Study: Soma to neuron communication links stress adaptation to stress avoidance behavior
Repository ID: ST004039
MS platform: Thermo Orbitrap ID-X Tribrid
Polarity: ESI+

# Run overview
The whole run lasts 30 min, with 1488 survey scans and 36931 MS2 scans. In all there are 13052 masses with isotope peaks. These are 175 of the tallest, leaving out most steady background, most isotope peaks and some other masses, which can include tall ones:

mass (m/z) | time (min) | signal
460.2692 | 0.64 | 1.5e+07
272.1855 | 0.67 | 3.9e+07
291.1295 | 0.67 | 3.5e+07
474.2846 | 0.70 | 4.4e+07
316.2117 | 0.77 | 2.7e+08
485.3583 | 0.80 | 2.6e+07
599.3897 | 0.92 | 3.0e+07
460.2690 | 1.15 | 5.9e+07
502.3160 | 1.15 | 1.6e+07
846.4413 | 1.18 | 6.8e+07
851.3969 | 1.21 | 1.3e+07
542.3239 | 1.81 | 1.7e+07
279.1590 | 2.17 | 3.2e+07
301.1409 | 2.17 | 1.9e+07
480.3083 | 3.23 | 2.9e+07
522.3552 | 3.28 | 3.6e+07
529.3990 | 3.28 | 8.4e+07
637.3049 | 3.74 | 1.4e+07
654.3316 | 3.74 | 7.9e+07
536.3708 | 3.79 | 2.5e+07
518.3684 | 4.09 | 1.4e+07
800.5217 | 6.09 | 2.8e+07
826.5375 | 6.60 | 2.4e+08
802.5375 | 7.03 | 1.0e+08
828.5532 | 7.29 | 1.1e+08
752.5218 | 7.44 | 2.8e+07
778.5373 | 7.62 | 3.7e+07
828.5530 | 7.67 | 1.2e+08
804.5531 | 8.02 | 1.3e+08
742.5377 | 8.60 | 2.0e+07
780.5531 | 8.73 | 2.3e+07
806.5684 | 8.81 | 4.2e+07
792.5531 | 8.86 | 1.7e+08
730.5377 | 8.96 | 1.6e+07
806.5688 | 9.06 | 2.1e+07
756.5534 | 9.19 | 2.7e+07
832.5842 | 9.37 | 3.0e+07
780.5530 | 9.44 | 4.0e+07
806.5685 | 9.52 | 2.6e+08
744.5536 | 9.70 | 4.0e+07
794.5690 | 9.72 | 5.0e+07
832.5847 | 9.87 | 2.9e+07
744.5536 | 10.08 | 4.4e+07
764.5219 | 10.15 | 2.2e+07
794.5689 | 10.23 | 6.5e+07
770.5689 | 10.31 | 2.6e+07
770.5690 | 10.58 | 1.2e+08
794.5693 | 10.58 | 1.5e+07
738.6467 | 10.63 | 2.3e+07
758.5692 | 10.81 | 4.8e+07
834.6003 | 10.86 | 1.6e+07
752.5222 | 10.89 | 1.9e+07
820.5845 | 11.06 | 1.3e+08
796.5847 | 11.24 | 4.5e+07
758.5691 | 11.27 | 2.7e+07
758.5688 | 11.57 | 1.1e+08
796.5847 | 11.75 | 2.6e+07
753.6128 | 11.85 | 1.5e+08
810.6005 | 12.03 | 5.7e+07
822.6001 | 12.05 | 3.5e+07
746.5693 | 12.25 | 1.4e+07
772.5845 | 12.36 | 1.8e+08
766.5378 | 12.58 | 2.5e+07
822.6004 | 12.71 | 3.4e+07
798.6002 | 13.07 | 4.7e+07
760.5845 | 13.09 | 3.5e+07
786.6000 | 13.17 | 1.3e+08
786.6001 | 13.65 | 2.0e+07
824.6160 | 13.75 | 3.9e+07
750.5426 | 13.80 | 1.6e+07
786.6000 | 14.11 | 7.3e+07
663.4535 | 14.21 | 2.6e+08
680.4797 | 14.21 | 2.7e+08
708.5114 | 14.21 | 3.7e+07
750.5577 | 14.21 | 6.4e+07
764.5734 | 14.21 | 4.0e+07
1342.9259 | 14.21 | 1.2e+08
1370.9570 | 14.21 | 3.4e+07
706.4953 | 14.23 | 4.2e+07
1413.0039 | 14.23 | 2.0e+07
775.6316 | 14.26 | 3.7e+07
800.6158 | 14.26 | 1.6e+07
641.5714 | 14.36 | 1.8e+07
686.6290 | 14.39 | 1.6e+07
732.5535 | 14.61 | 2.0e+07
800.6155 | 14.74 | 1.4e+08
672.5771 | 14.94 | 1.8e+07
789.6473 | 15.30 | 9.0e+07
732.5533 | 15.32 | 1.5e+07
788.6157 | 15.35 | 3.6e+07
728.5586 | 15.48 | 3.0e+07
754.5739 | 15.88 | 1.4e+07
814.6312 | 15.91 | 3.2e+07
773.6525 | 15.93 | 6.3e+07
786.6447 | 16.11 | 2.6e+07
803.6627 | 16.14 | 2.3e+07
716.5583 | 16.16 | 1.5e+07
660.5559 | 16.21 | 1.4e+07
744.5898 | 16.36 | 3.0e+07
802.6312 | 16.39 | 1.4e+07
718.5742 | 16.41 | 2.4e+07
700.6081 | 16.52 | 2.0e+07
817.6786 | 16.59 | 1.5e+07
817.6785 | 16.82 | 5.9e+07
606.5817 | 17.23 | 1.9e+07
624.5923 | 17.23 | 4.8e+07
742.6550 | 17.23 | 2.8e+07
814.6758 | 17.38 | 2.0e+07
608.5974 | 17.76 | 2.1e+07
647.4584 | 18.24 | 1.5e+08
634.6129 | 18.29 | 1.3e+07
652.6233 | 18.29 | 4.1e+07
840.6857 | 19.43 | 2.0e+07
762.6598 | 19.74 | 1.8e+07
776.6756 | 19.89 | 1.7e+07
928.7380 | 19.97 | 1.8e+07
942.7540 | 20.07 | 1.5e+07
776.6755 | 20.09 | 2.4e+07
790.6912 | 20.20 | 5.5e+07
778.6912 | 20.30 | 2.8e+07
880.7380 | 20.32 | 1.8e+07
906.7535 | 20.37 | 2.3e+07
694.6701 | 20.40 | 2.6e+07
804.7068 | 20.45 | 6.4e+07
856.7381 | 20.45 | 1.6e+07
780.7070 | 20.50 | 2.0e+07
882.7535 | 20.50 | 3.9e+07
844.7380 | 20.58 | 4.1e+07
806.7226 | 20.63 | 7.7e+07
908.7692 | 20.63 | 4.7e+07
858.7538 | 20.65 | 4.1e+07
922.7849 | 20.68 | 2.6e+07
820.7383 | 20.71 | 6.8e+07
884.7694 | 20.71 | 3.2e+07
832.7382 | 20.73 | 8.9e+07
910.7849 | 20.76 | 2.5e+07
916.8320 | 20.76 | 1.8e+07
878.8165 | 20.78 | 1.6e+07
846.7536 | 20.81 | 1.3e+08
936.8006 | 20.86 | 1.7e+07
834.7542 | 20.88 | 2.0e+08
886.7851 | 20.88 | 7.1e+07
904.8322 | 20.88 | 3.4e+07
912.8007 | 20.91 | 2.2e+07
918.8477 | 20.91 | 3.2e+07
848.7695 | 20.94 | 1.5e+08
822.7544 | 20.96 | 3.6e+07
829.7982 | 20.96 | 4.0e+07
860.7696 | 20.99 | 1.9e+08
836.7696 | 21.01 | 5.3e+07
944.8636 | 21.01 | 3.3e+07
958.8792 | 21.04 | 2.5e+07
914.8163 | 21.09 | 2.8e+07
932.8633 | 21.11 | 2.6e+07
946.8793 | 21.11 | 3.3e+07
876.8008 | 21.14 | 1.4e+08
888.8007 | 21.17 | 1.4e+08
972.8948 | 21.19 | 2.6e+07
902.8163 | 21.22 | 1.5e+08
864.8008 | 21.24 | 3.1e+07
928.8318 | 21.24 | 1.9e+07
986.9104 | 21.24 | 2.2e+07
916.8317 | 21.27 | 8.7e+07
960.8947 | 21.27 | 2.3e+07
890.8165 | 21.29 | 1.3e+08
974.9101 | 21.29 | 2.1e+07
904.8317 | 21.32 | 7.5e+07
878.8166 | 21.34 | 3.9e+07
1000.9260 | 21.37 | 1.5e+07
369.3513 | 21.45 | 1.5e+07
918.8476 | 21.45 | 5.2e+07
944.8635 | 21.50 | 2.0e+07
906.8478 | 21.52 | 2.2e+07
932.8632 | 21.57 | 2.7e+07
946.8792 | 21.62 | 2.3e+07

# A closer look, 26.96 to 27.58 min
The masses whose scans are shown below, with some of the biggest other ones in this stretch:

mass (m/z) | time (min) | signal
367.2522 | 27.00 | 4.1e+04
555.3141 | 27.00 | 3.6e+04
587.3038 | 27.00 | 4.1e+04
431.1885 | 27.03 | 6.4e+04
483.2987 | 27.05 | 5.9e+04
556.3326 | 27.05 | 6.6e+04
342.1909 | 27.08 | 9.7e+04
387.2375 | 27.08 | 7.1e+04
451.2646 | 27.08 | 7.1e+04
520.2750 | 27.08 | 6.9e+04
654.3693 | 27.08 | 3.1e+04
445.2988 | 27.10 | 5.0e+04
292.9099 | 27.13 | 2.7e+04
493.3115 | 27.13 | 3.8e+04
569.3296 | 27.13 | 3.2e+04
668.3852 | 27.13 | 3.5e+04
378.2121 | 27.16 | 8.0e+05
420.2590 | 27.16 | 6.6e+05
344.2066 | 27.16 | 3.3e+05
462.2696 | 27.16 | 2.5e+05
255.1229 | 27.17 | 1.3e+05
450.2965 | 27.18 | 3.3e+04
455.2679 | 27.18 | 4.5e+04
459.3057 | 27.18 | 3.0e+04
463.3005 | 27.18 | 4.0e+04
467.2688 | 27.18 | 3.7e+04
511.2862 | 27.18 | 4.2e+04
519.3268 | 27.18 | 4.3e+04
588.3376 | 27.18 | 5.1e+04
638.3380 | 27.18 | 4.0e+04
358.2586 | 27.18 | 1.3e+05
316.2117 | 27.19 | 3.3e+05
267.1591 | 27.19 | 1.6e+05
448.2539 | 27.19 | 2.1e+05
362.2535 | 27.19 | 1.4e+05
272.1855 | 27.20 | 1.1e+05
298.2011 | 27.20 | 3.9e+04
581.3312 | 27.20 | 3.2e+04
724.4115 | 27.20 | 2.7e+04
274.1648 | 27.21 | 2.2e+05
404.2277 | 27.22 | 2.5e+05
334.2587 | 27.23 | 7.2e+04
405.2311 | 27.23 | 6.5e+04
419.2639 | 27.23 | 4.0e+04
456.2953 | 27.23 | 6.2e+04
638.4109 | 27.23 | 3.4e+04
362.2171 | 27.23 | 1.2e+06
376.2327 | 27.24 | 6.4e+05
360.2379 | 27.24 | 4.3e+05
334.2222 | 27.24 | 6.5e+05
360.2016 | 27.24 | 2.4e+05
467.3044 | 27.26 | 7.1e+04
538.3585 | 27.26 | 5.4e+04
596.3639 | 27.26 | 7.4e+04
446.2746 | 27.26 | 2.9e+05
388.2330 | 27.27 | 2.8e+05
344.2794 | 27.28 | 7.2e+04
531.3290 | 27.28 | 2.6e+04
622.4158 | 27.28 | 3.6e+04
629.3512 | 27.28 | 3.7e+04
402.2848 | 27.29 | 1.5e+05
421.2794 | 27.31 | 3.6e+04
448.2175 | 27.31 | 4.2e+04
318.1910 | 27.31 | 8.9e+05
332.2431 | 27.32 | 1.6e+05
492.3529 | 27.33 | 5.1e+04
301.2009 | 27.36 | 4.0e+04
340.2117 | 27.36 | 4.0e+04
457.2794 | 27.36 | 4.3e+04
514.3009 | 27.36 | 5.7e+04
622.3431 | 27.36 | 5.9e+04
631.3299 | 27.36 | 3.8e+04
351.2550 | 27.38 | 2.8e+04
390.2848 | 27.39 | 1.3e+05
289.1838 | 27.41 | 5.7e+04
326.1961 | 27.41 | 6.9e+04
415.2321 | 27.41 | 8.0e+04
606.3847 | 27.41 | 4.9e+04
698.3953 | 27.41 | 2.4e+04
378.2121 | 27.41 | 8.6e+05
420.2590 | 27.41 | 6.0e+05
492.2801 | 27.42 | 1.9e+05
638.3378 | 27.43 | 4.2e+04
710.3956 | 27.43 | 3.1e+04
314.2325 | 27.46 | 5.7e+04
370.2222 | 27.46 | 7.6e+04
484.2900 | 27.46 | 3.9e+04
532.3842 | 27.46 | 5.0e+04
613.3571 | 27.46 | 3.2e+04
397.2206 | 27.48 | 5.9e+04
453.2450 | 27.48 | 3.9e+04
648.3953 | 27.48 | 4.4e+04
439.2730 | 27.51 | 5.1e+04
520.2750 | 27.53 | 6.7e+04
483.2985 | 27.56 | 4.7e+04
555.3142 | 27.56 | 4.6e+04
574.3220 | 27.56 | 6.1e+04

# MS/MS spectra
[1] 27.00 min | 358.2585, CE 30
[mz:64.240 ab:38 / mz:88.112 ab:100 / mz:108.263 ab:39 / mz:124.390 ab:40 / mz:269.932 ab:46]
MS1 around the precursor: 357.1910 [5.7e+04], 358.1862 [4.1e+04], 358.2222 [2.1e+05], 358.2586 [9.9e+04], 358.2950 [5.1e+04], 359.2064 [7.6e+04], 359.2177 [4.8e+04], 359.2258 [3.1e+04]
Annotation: Best ion formula, uncertain: C19H36NO5+. This scan alone may not settle the call. Much of the strong signal is not assigned to this ion. The spectrum may be mixed.

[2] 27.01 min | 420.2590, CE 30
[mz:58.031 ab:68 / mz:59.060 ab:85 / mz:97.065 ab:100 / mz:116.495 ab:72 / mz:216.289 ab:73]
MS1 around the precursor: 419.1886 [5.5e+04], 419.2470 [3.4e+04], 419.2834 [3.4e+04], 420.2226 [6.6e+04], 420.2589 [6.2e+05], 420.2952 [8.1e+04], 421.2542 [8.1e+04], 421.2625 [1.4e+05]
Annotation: Best ion formula, uncertain: C20H38NO8+. This scan alone may not settle the call. Much of the strong signal is not assigned to this ion.

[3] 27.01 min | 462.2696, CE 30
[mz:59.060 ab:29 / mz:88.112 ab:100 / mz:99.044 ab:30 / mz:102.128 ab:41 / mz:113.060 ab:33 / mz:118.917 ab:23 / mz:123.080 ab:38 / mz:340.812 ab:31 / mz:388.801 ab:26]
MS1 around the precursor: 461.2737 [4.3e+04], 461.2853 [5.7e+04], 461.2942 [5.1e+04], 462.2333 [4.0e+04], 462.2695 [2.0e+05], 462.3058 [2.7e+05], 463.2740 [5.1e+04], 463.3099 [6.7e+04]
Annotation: Formula candidates: C22H40NO9+, score 0.60. If C22H40NO9+: assigned ions: 123.080 C8H11O+, 113.060 C6H9O2+, 99.044 C5H7O2+. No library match. The spectrum may be mixed.

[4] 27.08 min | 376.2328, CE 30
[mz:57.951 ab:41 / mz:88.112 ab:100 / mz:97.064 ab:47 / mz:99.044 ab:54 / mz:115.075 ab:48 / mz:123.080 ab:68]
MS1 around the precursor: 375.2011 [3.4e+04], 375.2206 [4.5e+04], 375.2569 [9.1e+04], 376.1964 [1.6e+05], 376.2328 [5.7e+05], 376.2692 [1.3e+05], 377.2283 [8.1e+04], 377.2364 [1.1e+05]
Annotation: Best ion formula, uncertain: C18H34NO7+.
Assigned peaks: 88.112 = C5H14N+; 97.064 = C6H9O+; 99.044 = C5H7O2+; 115.075 = C6H11O2+; 123.080 = C8H11O+

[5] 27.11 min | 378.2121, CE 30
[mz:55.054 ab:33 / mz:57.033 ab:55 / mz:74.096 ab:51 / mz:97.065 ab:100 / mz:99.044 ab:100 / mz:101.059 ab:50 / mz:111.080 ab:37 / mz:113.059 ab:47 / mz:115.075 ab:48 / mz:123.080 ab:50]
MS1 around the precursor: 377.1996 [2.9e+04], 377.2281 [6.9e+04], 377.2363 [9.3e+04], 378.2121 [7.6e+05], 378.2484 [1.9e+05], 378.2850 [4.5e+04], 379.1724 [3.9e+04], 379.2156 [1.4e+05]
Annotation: Composition C17H32NO8+; not identified further.
Assigned peaks: 55.054 = C4H7+; 57.033 = C3H5O+; 97.065 = C6H9O+; 99.044 = C5H7O2+; 101.059 = C5H9O2+; 111.080 = C7H11O+; 113.059 = C6H9O2+; 115.075 = C6H11O2+; 123.080 = C8H11O+

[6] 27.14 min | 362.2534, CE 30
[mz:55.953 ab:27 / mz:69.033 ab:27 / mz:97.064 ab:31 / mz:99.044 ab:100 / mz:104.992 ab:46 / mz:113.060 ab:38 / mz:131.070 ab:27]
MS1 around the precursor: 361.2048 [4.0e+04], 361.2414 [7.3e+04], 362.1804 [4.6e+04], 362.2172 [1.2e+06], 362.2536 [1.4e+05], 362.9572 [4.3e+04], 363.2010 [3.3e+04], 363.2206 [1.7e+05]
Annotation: Composition C18H36NO6+; not identified further.
Assigned peaks: 69.033 = C4H5O+; 97.064 = C6H9O+; 99.044 = C5H7O2+; 113.060 = C6H9O2+; 131.070 = C6H11O3+

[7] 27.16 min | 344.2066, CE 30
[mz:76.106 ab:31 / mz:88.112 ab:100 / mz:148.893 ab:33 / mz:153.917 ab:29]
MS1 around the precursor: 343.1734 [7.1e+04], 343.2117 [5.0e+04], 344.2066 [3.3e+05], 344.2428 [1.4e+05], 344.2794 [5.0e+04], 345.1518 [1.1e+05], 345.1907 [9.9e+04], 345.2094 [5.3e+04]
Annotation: Best ion formula, uncertain: C17H30NO6+. This scan alone may not settle the call.
Assigned peaks: 88.112 = C5H14N+

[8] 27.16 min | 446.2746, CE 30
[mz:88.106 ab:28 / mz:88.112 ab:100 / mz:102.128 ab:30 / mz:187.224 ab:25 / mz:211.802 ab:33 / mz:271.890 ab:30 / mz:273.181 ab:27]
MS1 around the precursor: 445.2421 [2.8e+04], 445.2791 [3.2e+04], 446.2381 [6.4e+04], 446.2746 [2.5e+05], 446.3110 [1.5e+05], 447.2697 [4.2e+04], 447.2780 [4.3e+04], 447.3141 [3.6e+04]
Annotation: Best ion formula, uncertain: C22H40NO8+. This ion alone may not settle the call.

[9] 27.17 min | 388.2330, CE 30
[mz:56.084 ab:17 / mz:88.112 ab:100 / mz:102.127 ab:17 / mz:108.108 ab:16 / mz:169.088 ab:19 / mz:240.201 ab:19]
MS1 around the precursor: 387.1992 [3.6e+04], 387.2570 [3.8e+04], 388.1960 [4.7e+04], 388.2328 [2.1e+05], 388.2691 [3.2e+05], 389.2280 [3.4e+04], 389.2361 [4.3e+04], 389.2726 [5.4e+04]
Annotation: Best ion formula, uncertain: C19H34NO7+. This scan alone may not settle the call. The spectrum may be mixed.
Assigned peaks: 88.112 = C5H14N+; 102.127 = C6H16N+; 169.088 = C12H11N+•

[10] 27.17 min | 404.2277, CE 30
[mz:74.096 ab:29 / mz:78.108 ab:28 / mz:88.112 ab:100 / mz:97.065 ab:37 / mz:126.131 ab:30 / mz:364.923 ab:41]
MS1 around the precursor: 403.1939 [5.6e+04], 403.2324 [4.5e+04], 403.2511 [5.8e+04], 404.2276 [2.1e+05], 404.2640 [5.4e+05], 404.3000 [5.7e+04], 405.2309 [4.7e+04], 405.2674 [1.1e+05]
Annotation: Best ion formula, uncertain: C19H34NO8+. This ion alone may not settle the call. The spectrum may be mixed.
Assigned peaks: 74.096 = C4H12N+; 88.112 = C5H14N+; 97.065 = C6H9O+

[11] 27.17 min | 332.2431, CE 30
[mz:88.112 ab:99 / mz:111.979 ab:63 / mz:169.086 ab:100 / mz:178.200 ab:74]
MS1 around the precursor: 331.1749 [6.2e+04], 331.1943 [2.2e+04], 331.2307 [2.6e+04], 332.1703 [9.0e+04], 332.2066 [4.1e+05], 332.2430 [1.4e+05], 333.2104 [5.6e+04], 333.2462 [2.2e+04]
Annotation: Best ion formula, uncertain: C17H34NO5+. This scan alone may not settle the call. The spectrum may be mixed.
Assigned peaks: 88.112 = C5H14N+; 169.086 = C9H13O3+

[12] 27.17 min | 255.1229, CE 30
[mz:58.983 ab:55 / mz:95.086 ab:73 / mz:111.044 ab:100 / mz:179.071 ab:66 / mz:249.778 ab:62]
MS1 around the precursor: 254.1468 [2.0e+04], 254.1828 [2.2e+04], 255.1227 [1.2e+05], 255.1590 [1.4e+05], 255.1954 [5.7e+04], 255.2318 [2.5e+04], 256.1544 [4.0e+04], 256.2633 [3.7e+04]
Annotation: Best ion formula, uncertain: C13H19O5+. This ion alone may not settle the call. The spectrum may be mixed.

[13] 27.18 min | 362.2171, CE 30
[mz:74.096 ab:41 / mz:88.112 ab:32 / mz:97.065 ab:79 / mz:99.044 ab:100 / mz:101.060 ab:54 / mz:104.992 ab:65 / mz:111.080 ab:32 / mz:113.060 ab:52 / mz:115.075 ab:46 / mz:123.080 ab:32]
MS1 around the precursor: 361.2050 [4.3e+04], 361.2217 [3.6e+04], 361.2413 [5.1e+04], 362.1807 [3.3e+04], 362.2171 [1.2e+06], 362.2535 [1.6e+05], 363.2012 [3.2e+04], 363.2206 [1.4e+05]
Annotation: Best ion formula, uncertain: C17H32NO7+.
Assigned peaks: 97.065 = C6H9O+; 99.044 = C5H7O2+; 101.060 = C5H9O2+; 111.080 = C7H11O+; 113.060 = C6H9O2+; 115.075 = C6H11O2+; 123.080 = C8H11O+

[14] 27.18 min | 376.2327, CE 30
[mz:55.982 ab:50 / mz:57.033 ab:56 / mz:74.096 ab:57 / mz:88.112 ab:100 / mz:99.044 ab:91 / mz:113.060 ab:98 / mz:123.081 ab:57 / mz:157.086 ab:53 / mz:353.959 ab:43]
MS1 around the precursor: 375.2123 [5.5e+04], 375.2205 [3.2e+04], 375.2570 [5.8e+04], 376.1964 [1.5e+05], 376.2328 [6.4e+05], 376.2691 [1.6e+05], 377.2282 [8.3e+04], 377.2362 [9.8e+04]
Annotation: Best ion formula, uncertain: C18H34NO7+. This scan alone may not settle the call.
Assigned peaks: 57.033 = C3H5O+; 74.096 = C4H12N+; 88.112 = C5H14N+; 99.044 = C5H7O2+; 113.060 = C6H9O2+; 123.081 = C8H11O+; 157.086 = C8H13O3+

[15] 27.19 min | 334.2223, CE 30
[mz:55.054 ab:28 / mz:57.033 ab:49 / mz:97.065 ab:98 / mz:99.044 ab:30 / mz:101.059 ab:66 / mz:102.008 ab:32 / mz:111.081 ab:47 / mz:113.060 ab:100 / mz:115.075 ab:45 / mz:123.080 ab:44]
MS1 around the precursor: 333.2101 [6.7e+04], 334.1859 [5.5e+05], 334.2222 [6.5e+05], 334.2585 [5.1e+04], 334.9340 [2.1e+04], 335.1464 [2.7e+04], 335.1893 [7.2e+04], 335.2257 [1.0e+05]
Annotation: Composition C16H32NO6+; not identified further.
Assigned peaks: 55.054 = C4H7+; 57.033 = C3H5O+; 97.065 = C6H9O+; 99.044 = C5H7O2+; 101.059 = C5H9O2+; 111.081 = C7H11O+; 113.060 = C6H9O2+; 115.075 = C6H11O2+; 123.080 = C8H11O+

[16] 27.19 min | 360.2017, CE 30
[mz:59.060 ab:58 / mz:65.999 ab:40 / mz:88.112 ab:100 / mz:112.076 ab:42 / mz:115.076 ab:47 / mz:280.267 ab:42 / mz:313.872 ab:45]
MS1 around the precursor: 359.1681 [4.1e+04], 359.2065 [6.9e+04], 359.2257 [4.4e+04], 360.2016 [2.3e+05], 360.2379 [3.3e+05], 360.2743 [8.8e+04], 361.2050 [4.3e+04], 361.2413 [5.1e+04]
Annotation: Best ion formula, uncertain: C17H30NO7+. This scan alone may not settle the call. The spectrum may be mixed.
Assigned peaks: 88.112 = C5H14N+; 112.076 = C6H10NO+; 115.076 = C6H11O2+

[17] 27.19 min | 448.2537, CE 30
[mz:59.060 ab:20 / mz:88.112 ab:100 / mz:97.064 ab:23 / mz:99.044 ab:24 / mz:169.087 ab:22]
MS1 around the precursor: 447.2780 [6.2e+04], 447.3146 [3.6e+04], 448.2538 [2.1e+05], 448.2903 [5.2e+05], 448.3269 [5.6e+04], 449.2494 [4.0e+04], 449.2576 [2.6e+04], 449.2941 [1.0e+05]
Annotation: Fragments with one fitting formula: 99.044 C5H7O2+, 97.064 C6H9O+, 88.112 C5H14N+, 59.060 C2H7N2+. No confident formula. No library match. The spectrum may be mixed.

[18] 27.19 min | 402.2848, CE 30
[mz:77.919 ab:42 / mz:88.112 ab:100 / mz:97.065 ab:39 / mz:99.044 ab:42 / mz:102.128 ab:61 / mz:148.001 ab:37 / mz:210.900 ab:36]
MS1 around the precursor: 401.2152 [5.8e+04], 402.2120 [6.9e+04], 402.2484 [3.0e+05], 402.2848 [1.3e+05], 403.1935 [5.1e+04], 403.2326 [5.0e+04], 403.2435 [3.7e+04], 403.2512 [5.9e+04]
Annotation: Best ion formula, uncertain: C21H40NO6+. The spectrum may be mixed.
Assigned peaks: 88.112 = C5H14N+; 97.065 = C6H9O+; 99.044 = C5H7O2+; 102.128 = C6H16N+

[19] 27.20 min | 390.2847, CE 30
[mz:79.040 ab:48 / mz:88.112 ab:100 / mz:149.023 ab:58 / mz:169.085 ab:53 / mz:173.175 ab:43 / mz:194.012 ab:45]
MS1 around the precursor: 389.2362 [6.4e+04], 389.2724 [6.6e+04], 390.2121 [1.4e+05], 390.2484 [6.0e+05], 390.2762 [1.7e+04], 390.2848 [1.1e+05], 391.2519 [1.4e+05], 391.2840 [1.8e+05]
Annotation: Best ion formula, uncertain: C20H40NO6+. This scan alone may not settle the call. The spectrum may be mixed.
Assigned peaks: 88.112 = C5H14N+; 149.023 = C8H5O3+; 169.085 = C9H13O3+

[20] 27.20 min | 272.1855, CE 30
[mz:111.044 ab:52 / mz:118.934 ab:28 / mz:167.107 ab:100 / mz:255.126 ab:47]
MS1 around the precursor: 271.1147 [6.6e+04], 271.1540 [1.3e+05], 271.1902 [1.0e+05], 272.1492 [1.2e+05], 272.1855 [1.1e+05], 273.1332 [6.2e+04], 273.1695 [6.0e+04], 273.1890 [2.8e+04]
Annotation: Best ion formula, uncertain: C14H26NO4+. This scan alone may not settle the call. The spectrum may be mixed.
Assigned peaks: 111.044 = C6H7O2+; 167.107 = C10H15O2+

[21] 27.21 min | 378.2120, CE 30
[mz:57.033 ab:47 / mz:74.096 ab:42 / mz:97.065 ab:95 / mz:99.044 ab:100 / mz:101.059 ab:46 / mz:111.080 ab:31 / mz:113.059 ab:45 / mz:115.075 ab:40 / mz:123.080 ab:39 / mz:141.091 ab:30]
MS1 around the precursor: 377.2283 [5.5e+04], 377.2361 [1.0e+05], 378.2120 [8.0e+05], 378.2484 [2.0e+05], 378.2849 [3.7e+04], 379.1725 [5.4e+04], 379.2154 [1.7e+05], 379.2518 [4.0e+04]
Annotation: Composition C17H32NO8+; not identified further.
Assigned peaks: 57.033 = C3H5O+; 97.065 = C6H9O+; 99.044 = C5H7O2+; 101.059 = C5H9O2+; 111.080 = C7H11O+; 113.059 = C6H9O2+; 115.075 = C6H11O2+; 123.080 = C8H11O+; 141.091 = C8H13O2+

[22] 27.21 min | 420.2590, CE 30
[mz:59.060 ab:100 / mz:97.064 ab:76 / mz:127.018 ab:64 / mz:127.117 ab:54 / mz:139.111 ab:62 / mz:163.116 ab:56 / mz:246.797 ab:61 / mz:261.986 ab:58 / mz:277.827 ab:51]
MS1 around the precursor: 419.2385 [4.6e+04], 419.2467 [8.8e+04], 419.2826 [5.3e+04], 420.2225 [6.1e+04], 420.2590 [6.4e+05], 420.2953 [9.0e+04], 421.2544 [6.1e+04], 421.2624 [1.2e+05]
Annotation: Best ion formula, uncertain: C20H38NO8+. This scan alone may not settle the call. Much of the strong signal is not assigned to this ion.

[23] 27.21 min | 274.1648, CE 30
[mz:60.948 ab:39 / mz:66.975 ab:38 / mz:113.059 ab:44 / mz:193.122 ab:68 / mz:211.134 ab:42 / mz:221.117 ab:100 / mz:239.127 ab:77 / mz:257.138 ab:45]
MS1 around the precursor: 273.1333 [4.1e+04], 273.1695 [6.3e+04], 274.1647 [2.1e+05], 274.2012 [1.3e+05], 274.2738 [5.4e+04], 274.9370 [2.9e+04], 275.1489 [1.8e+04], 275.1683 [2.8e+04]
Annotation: Likely formula C13H20O5 ([M+NH4]+, ion C13H24NO5+).
Assigned peaks: 113.059 = C6H9O2+; 193.122 = C12H17O2+; 221.117 = C13H17O3+; 239.127 = C13H19O4+; 257.138 = C13H21O5+

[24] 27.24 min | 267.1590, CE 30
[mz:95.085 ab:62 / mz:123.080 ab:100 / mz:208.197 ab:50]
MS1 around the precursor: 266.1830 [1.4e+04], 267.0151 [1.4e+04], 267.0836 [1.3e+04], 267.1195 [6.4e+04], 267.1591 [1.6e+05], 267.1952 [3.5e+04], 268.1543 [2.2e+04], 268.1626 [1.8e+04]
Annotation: Composition C15H23O4+; not identified further.
Assigned peaks: 95.085 = C7H11+; 123.080 = C8H11O+
Ranked candidates for C15H22O4 [M+H]+: Trichodermarin A, CC1=CC23OC4CC(O)C(C)(C4(CO)O2)C3(C)CC1, p=0.18; none of these, p=0.82

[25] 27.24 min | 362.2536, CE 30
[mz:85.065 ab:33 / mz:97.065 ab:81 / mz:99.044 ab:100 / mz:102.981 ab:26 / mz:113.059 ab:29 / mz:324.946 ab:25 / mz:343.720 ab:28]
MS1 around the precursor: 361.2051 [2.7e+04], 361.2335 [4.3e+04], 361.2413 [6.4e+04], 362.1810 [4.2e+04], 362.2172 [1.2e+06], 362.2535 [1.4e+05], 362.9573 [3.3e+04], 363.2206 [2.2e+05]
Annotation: Composition C18H36NO6+; not identified further.
Assigned peaks: 85.065 = C5H9O+; 97.065 = C6H9O+; 99.044 = C5H7O2+; 113.059 = C6H9O2+

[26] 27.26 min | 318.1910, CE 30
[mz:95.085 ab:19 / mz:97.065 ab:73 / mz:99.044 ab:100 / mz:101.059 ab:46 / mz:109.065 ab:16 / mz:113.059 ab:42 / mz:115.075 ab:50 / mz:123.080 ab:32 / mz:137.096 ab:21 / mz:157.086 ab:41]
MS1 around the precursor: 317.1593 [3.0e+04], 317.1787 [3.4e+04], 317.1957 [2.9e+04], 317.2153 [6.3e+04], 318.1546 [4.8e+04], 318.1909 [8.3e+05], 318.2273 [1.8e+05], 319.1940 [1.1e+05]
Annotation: Composition C15H28NO6+; not identified further.
Assigned peaks: 95.085 = C7H11+; 97.065 = C6H9O+; 99.044 = C5H7O2+; 101.059 = C5H9O2+; 109.065 = C7H9O+; 113.059 = C6H9O2+; 115.075 = C6H11O2+; 123.080 = C8H11O+; 137.096 = C9H13O+; 157.086 = C8H13O3+

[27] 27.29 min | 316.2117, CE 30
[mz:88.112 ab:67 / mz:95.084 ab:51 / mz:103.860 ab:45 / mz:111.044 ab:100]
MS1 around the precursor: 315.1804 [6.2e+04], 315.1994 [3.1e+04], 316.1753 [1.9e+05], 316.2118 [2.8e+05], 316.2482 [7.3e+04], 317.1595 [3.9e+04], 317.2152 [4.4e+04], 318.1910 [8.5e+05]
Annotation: Composition C16H30NO5+; not identified further.
Assigned peaks: 88.112 = C5H14N+; 111.044 = C6H7O2+

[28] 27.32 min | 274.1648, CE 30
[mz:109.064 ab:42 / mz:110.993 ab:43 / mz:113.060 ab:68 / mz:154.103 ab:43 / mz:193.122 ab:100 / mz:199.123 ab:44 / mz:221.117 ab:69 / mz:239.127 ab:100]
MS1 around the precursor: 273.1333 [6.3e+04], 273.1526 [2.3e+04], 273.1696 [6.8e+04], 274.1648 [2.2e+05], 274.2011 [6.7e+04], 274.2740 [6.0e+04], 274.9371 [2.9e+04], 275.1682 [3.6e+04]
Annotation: Likely formula C13H20O5 ([M+NH4]+, ion C13H24NO5+).
Assigned peaks: 109.064 = C7H9O+; 113.060 = C6H9O2+; 193.122 = C12H17O2+; 221.117 = C13H17O3+; 239.127 = C13H19O4+

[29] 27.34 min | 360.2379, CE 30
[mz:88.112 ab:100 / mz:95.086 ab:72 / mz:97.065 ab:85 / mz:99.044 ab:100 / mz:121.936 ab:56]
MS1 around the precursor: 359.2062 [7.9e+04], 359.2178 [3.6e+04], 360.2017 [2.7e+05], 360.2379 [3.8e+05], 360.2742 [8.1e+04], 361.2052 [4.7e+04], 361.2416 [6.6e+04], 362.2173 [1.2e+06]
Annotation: Composition C18H34NO6+; not identified further.
Assigned peaks: 88.112 = C5H14N+; 95.086 = C7H11+; 97.065 = C6H9O+; 99.044 = C5H7O2+

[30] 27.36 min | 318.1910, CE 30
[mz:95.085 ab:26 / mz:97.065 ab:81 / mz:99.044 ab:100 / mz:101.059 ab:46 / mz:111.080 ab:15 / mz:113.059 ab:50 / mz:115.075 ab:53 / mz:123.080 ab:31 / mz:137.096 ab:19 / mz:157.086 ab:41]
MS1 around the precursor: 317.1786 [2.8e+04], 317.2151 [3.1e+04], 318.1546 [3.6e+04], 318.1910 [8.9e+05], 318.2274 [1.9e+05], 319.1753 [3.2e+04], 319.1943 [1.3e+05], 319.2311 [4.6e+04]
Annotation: Composition C15H28NO6+; not identified further.
Assigned peaks: 95.085 = C7H11+; 97.065 = C6H9O+; 99.044 = C5H7O2+; 101.059 = C5H9O2+; 111.080 = C7H11O+; 113.059 = C6H9O2+; 115.075 = C6H11O2+; 123.080 = C8H11O+; 137.096 = C9H13O+; 157.086 = C8H13O3+

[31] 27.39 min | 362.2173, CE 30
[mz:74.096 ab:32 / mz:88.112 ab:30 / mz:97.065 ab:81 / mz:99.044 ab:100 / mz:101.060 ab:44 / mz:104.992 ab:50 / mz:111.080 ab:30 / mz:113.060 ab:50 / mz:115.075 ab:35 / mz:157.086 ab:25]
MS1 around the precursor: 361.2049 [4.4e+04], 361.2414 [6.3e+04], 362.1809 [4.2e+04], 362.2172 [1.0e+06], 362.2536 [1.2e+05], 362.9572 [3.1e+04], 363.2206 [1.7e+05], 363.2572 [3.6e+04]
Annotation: Best ion formula, uncertain: C17H32NO7+.
Assigned peaks: 97.065 = C6H9O+; 99.044 = C5H7O2+; 101.060 = C5H9O2+; 111.080 = C7H11O+; 113.060 = C6H9O2+; 115.075 = C6H11O2+; 157.086 = C8H13O3+

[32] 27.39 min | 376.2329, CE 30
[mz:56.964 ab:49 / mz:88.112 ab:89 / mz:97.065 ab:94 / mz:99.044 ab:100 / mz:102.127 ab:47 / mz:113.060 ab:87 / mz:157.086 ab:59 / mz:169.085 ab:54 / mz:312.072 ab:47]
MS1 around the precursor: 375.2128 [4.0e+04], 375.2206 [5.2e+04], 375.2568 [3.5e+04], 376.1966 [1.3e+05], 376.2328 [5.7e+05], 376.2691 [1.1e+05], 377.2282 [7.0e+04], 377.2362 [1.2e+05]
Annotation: Best ion formula, uncertain: C18H34NO7+.
Assigned peaks: 88.112 = C5H14N+; 97.065 = C6H9O+; 99.044 = C5H7O2+; 102.127 = C6H16N+; 113.060 = C6H9O2+; 157.086 = C8H13O3+; 169.085 = C9H13O3+

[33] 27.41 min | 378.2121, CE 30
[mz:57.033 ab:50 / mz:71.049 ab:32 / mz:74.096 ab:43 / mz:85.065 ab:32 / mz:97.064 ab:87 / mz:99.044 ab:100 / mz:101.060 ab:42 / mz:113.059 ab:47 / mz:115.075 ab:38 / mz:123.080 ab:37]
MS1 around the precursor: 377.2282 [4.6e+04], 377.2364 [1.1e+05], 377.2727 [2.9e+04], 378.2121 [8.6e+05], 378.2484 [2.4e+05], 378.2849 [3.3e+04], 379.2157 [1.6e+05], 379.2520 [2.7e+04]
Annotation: Composition C17H32NO8+; not identified further.
Assigned peaks: 57.033 = C3H5O+; 71.049 = C4H7O+; 85.065 = C5H9O+; 97.064 = C6H9O+; 99.044 = C5H7O2+; 101.060 = C5H9O2+; 113.059 = C6H9O2+; 115.075 = C6H11O2+; 123.080 = C8H11O+

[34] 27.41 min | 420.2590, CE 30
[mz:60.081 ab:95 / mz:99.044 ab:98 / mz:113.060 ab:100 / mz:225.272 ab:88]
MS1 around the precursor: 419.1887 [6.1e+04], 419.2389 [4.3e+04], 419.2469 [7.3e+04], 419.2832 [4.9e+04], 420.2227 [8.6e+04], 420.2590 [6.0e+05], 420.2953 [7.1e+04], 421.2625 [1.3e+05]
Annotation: Composition C20H38NO8+; not identified further.
Assigned peaks: 60.081 = C3H10N+; 99.044 = C5H7O2+; 113.060 = C6H9O2+

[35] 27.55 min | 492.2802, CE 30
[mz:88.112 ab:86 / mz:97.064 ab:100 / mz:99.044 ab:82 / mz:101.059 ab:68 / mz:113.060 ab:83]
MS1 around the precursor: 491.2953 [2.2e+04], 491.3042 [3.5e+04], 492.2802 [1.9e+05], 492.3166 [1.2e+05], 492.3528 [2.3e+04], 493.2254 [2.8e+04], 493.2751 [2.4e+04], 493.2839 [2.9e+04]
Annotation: Formula only (level 4): ion C23H42NO10+; adduct uncertain.
Assigned peaks: 97.064 = C6H9O+; 99.044 = C5H7O2+; 101.059 = C5H9O2+; 113.060 = C6H9O2+

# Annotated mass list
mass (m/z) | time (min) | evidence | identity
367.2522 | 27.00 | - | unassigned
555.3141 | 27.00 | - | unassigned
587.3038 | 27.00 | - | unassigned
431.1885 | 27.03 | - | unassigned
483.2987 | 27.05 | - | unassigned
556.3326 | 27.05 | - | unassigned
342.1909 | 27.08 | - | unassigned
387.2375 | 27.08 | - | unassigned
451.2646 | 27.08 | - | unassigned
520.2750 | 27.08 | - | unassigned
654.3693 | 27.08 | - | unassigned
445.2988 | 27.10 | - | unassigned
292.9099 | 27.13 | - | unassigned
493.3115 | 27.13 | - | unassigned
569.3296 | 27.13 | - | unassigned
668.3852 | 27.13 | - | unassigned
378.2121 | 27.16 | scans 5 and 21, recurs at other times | C17H32NO8+ (perhaps background, or a peak's tail)
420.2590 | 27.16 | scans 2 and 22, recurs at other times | tentatively C20H38NO8+ (the spectrum may be mixed) (perhaps background, or a peak's tail)
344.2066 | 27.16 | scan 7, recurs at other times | tentatively C17H30NO6+ (perhaps background, or a peak's tail)
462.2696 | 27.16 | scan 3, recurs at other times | unassigned (perhaps background, or a peak's tail)
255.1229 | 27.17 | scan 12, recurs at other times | tentatively C13H19O5+ (the spectrum may be mixed) (perhaps background, or a peak's tail)
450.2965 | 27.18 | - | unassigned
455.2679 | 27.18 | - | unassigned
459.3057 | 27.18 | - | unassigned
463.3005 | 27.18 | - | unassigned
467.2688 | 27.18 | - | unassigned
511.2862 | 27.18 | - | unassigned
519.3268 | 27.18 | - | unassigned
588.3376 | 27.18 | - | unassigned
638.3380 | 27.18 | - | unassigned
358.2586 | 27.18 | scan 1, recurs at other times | tentatively C19H36NO5+ (the spectrum may be mixed) (perhaps background, or a peak's tail)
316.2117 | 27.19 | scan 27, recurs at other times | C16H30NO5+ (perhaps background, or a peak's tail)
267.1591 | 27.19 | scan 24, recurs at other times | C15H23O4+ (perhaps background, or a peak's tail)
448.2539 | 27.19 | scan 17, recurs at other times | unassigned (perhaps background, or a peak's tail)
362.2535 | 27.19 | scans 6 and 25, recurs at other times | C18H36NO6+ (perhaps background, or a peak's tail)
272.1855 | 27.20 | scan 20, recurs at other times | tentatively C14H26NO4+ (the spectrum may be mixed) (perhaps background, or a peak's tail)
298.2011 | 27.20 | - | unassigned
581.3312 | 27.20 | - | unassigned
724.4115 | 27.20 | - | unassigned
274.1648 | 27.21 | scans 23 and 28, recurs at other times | probably C13H20O5 [M+NH4]+ (perhaps background, or a peak's tail)
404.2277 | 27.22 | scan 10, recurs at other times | tentatively C19H34NO8+ (the spectrum may be mixed) (perhaps background, or a peak's tail)
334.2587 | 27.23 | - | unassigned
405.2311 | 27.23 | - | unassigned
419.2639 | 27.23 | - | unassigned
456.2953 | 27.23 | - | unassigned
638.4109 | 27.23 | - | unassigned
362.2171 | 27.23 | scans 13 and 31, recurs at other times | tentatively C17H32NO7+ (perhaps background, or a peak's tail)
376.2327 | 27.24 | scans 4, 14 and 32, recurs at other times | tentatively C18H34NO7+ (perhaps background, or a peak's tail)
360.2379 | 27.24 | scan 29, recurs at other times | C18H34NO6+ (perhaps background, or a peak's tail)
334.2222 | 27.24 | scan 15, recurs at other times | C16H32NO6+ (perhaps background, or a peak's tail)
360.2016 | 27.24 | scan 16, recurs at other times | tentatively C17H30NO7+ (the spectrum may be mixed) (perhaps background, or a peak's tail)
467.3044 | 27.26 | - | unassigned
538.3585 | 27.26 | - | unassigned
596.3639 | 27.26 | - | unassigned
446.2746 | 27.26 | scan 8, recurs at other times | tentatively C22H40NO8+ (perhaps background, or a peak's tail)
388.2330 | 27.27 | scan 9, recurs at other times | tentatively C19H34NO7+ (the spectrum may be mixed) (perhaps background, or a peak's tail)
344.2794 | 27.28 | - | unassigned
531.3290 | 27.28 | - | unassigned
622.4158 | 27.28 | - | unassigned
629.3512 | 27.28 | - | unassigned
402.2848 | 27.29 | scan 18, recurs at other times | tentatively C21H40NO6+ (the spectrum may be mixed) (perhaps background, or a peak's tail)
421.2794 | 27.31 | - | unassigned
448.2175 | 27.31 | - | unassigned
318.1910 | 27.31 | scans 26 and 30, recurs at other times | C15H28NO6+ (perhaps background, or a peak's tail)
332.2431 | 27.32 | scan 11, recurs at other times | tentatively C17H34NO5+ (the spectrum may be mixed) (perhaps background, or a peak's tail)
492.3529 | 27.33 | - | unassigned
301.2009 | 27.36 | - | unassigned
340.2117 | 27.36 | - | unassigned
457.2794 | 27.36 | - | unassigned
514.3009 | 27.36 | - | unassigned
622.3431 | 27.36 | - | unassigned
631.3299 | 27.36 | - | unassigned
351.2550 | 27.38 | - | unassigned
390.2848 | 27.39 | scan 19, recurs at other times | tentatively C20H40NO6+ (the spectrum may be mixed) (perhaps background, or a peak's tail)
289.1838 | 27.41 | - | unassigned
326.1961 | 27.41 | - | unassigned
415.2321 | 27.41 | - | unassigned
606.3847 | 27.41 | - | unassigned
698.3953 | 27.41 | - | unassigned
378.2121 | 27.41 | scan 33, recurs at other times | C17H32NO8+ (perhaps background, or a peak's tail)
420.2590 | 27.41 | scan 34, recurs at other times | C20H38NO8+ (perhaps background, or a peak's tail)
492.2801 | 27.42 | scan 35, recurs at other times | C23H42NO10+ (perhaps background, or a peak's tail)
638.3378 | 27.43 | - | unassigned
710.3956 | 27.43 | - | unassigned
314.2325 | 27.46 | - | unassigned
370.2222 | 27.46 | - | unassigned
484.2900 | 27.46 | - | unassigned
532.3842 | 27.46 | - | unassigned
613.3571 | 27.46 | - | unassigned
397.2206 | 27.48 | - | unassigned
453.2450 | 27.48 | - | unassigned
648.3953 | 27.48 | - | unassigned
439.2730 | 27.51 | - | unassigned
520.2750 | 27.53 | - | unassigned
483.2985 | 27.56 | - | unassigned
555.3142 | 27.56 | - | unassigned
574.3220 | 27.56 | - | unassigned